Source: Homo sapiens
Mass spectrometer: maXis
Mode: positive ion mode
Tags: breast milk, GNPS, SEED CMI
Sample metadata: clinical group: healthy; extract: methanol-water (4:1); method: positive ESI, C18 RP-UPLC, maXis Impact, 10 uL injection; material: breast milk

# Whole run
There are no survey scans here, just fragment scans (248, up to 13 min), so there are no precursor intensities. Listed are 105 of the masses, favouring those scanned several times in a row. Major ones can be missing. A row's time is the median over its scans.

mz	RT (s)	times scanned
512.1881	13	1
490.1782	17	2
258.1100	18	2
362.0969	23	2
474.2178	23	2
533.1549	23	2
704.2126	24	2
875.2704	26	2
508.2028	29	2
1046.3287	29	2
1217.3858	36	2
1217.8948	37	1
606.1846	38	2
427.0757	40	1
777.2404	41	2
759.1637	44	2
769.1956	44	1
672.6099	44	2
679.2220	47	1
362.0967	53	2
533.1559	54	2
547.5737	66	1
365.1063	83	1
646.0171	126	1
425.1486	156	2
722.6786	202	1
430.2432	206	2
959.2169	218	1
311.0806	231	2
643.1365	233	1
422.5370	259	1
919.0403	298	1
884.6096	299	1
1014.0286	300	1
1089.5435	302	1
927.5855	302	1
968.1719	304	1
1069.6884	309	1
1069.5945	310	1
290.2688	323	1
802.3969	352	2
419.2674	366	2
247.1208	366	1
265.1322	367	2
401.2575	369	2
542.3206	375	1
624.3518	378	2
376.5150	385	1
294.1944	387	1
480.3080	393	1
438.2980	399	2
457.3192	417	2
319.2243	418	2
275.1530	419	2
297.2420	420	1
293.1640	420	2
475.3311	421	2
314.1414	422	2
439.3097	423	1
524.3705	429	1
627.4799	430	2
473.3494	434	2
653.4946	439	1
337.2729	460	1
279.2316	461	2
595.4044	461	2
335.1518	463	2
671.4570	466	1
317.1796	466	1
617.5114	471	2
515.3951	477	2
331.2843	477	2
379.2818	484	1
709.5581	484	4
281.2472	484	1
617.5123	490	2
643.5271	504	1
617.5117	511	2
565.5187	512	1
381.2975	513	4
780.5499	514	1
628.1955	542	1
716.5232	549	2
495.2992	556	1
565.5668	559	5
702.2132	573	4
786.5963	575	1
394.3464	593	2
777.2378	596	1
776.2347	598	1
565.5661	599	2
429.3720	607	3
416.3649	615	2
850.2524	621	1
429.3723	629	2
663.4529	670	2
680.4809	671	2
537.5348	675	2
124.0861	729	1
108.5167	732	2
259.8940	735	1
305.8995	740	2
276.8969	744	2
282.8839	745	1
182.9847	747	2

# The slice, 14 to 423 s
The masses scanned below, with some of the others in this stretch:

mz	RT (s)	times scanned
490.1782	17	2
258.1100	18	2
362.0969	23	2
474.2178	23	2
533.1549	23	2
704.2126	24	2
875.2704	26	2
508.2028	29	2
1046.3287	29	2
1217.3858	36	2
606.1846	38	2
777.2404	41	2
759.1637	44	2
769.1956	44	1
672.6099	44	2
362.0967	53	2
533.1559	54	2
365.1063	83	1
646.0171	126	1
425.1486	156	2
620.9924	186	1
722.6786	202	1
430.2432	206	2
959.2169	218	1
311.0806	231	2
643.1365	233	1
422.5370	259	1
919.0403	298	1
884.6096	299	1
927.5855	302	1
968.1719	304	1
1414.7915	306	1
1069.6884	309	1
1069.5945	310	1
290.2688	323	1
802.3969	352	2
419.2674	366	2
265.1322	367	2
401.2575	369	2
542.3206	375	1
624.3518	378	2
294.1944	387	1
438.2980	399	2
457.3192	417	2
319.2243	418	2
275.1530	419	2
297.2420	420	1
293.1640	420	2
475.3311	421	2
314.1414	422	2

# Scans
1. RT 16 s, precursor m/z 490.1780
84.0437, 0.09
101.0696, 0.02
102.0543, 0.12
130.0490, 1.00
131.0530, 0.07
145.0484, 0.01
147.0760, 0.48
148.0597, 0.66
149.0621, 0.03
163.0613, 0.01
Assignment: Reads as magnesium adduct ion (MgC17H30N4O11+).

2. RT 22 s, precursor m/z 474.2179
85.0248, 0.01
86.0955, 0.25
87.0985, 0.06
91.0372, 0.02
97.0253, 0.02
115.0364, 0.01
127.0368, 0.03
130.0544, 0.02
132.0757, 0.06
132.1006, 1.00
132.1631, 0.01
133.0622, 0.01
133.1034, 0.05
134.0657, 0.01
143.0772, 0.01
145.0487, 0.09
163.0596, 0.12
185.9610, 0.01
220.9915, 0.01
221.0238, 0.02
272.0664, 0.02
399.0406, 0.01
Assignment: Best ion formula, uncertain: C18H36NO13+. Another ion of the same compound would help confirm this.

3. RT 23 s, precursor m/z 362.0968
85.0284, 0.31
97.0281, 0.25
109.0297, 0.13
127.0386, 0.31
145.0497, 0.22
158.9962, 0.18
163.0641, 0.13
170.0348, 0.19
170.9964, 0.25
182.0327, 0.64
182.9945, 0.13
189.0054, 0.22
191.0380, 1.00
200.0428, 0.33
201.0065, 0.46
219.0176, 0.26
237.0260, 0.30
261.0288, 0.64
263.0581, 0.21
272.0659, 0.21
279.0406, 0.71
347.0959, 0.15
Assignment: Mass differences fit C6H10O5 to 200.0428, C6H12O6 to 182.0327. Low-mass fragments fit 85.0284 C4H5O2+.

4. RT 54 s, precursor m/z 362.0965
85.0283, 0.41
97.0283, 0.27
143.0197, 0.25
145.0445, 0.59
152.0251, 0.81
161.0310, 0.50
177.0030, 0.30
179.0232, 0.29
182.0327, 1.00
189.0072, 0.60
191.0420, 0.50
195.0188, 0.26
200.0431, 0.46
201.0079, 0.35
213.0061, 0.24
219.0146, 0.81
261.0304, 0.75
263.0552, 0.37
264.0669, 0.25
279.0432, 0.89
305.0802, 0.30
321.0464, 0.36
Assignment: Mass differences fit C6H10O5 to 200.0431, C6H12O6 to 182.0327. Low-mass fragments fit 85.0283 C4H5O2+.

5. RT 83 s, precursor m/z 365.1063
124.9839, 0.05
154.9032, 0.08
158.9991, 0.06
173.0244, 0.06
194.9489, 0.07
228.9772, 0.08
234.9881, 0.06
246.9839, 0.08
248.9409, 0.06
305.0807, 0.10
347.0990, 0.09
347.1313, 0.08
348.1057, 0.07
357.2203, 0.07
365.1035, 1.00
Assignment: Best ion formula, uncertain: C12H22NaO11+. A better scan would help confirm this.

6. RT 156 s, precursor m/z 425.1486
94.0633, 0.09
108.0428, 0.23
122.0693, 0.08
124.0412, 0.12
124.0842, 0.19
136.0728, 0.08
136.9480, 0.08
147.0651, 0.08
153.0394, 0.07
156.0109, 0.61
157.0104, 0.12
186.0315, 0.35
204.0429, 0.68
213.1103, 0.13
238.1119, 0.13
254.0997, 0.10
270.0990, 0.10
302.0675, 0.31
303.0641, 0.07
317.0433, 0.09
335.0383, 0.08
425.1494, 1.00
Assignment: Best ion formula, uncertain: C18H25N4O6S+.
Structure candidates for C18H24N4O6S [M+H]+, most likely first: Cc1cc(C)nc(NS(=O)(=O)c2ccc(NC3OC(C)C(O)C(O)C3O)cc2)n1 (in silico) (0.15); other (0.85)
Assigned peaks: 425.1494 C18H25N4O6S+ (precursor); 303.0641 C11H15N2O6S+ (C7H10N2 lost); 254.0997 C16H16NS+ (C2H9N3O6 lost); 238.1119 C9H20NO4S+ (C9H5N3O2 lost); 213.1103 C9H15N3O3+•; 186.0315 C11H6O3+•; 156.0109 C6H6NO2S+; 153.0394 C4H9O6+; 147.0651 C6H11O4+; 108.0428 C4H4N4+•

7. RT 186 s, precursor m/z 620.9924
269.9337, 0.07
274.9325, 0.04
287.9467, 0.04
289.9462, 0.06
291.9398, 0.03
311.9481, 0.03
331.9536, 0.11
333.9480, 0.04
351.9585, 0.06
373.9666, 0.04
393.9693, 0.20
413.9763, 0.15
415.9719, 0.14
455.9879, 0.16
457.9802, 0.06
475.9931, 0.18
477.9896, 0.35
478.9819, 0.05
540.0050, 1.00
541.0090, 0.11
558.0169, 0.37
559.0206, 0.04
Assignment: Reads as inorganic or metal-containing ion.

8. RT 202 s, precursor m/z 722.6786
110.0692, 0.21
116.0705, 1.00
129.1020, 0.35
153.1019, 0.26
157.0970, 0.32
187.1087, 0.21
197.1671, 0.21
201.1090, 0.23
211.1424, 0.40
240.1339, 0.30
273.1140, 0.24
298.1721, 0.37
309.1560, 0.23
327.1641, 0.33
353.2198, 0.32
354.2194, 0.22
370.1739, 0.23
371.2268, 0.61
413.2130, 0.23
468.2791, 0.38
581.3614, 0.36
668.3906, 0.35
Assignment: Low-mass fragments fit 116.0705 C5H10NO2+.

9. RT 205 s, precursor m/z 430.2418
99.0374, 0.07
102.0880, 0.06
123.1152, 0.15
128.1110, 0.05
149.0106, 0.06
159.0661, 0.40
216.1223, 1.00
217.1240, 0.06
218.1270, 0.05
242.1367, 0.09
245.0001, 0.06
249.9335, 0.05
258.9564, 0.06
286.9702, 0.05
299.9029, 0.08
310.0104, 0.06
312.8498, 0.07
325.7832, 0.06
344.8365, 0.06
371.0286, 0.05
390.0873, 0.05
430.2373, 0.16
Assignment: Best ion formula, uncertain: C21H36NO8+. A better scan would help confirm this.
Assigned peaks: 216.1223 C10H18NO4+; 159.0661 C7H11O4+

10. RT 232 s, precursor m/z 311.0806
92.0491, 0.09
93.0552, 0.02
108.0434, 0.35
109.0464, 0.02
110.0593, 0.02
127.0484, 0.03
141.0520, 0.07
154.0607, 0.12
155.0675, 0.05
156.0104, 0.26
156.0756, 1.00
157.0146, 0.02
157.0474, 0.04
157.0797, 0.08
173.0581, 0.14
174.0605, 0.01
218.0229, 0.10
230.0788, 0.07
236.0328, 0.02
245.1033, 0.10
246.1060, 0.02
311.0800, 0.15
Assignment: [M+H]+ of C12H14N4O4S, probably Sulfadimethoxine, COc1cc(NS(=O)(=O)c2ccc(N)cc2)nc(OC)n1.

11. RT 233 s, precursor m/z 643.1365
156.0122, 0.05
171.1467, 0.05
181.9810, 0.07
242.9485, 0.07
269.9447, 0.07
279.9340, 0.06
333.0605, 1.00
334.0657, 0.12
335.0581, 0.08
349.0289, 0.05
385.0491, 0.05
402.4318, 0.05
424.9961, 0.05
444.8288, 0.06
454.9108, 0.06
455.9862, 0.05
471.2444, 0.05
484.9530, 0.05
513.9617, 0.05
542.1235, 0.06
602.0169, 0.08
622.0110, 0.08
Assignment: Comes out with scan 10, and the two masses fit one molecule, C12H14N4O4S, as [M+H]+ there and [2M+Na]+ here. The ion is then C24H28N8NaO8S2+.

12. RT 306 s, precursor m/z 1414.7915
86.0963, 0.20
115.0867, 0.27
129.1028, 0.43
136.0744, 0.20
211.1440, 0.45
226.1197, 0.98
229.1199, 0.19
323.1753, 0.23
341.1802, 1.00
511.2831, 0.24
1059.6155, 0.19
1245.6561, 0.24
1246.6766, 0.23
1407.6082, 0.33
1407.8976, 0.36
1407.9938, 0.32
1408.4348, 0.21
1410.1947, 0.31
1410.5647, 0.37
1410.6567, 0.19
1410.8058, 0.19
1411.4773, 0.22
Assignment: Low-mass fragments fit 129.1028 C6H13N2O+, 115.0867 C5H11N2O+, 86.0963 C5H12N+. Possible markers: 86.0963 (leucine or isoleucine immonium).

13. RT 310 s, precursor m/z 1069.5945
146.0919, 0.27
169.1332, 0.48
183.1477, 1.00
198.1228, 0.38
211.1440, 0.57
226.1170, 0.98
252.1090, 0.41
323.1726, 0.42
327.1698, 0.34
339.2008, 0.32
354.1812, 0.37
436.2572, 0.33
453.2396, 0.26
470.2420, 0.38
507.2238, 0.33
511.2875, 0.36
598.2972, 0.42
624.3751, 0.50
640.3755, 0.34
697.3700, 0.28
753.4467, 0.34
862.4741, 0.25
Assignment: Low-mass fragments fit 146.0919 C5H12N3O2+.

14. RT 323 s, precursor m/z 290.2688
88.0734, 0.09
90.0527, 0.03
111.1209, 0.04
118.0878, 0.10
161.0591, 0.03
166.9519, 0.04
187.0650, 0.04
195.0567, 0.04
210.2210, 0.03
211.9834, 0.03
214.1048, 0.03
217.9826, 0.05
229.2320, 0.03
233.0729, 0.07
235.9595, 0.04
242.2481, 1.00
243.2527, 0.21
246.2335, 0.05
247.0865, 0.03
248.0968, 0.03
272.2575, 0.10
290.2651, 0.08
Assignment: Best ion formula, uncertain: C16H36NO3+. A better scan would help confirm this.
Assigned peaks: 272.2575 C16H34NO2+ (H2O lost); 242.2481 C15H32NO+ (CH4O2 lost)

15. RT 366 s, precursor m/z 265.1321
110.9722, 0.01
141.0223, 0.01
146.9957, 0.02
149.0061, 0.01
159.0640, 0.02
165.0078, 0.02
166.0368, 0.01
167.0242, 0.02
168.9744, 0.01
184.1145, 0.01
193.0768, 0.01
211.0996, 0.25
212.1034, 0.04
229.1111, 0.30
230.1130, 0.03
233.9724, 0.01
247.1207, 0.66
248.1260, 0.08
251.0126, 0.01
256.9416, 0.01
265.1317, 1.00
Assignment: Mass differences fit H2O to 247.1207, 2 H2O to 229.1111, 3 H2O to 211.0996.

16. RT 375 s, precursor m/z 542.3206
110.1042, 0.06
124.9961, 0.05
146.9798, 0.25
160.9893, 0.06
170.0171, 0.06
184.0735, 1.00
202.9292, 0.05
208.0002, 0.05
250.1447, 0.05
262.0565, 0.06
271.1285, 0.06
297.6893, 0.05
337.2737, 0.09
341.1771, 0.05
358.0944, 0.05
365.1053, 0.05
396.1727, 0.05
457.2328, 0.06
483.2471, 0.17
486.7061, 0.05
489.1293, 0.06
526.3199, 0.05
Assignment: Best ion formula, uncertain: C26H50NNaO7P+.
Assigned peaks: 483.2471 C23H41NaO7P+ (C3H9N lost); 457.2328 C21H39NaO7P+ (C5H11N lost); 337.2737 C21H37O3+; 250.1447 C14H20NO3+

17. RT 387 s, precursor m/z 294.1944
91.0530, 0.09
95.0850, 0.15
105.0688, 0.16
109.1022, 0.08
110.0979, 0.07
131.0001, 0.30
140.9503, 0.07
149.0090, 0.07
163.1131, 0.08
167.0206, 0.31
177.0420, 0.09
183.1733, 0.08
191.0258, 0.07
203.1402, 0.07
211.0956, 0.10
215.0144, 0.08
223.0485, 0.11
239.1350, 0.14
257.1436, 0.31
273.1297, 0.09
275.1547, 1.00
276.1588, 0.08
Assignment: Low-mass fragments fit 95.0850 C7H11+.

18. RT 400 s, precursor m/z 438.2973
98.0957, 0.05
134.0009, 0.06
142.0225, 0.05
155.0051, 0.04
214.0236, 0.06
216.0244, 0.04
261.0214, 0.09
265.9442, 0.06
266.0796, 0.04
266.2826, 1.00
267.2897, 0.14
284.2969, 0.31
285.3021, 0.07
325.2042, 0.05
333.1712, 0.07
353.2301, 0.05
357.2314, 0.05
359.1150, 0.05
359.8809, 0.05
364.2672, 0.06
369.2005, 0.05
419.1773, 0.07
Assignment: The ion is C21H45NO6P+.

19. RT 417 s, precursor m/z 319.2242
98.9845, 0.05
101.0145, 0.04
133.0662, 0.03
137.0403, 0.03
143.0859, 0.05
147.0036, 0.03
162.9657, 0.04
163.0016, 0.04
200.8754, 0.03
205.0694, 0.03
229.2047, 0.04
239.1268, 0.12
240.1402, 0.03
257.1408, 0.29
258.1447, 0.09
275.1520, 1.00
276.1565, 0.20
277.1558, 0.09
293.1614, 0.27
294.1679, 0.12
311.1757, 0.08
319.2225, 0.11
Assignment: Best ion formula, uncertain: C18H32NaO3+. Another ion of the same compound would help confirm this. Much of the strong signal is not assigned to this ion.

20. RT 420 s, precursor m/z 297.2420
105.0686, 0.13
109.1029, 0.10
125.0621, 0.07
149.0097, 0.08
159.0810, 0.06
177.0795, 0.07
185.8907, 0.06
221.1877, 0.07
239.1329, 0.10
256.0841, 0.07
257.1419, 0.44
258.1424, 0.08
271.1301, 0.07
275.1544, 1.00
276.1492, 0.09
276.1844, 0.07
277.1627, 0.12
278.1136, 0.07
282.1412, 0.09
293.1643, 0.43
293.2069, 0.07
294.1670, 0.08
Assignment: The ion is C18H33O3+. A better scan would help confirm this. Much of the strong signal is not assigned to this ion.

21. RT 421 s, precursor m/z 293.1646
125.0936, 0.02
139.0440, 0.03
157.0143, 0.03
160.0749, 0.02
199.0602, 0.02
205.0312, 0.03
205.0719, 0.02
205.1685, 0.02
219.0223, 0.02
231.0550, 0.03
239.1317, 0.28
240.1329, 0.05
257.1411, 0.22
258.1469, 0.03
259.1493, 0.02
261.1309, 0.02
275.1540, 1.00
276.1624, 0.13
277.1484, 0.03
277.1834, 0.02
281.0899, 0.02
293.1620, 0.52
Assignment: Mass differences fit H2O to 275.1540. Ranked ion formulas (unconfirmed): C19H21N2O+ 0.99. The first would be C19H20N2O as [M+H]+.

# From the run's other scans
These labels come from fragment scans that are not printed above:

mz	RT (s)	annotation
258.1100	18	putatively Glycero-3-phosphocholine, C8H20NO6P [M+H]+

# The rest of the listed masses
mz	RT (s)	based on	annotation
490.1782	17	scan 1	probably a magnesium adduct ion
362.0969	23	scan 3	unknown
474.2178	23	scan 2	tentatively C18H36NO13+
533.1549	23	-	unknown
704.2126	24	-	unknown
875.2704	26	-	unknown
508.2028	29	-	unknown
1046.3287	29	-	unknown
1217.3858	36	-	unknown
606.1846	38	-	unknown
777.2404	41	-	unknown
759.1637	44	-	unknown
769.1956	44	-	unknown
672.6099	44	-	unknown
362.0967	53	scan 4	unknown
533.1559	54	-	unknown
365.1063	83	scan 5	tentatively C12H22NaO11+
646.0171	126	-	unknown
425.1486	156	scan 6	tentatively C18H25N4O6S+
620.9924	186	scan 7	probably an inorganic or metal-containing ion
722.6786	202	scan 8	unknown
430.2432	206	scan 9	tentatively C21H36NO8+
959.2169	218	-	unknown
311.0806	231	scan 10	likely Sulfadimethoxine, C12H14N4O4S [M+H]+, often an added standard
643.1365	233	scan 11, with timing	probably [2M+Na]+ of the molecule that gives 311.0806 (likely Sulfadimethoxine), often an added standard
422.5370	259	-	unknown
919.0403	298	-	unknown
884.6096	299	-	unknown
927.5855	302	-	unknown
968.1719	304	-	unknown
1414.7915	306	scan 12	unknown
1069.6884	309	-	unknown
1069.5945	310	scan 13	unknown
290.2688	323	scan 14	tentatively C16H36NO3+
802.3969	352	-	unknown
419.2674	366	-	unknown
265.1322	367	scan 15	unknown
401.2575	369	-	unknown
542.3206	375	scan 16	tentatively C26H50NNaO7P+
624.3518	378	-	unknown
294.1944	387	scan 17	unknown
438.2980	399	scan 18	probably C21H45NO6P+
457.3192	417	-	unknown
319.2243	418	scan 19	tentatively C18H32NaO3+ (the spectrum may be mixed)
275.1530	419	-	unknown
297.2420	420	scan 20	probably C18H33O3+ (the spectrum may be mixed)
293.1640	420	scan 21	unknown
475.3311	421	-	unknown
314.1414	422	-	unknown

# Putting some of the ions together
- At 231 s, 2 masses probably come from one molecule, likely Sulfadimethoxine (C12H14N4O4S), often an added standard: 311.0806 [M+H]+ and 643.1365 [2M+Na]+.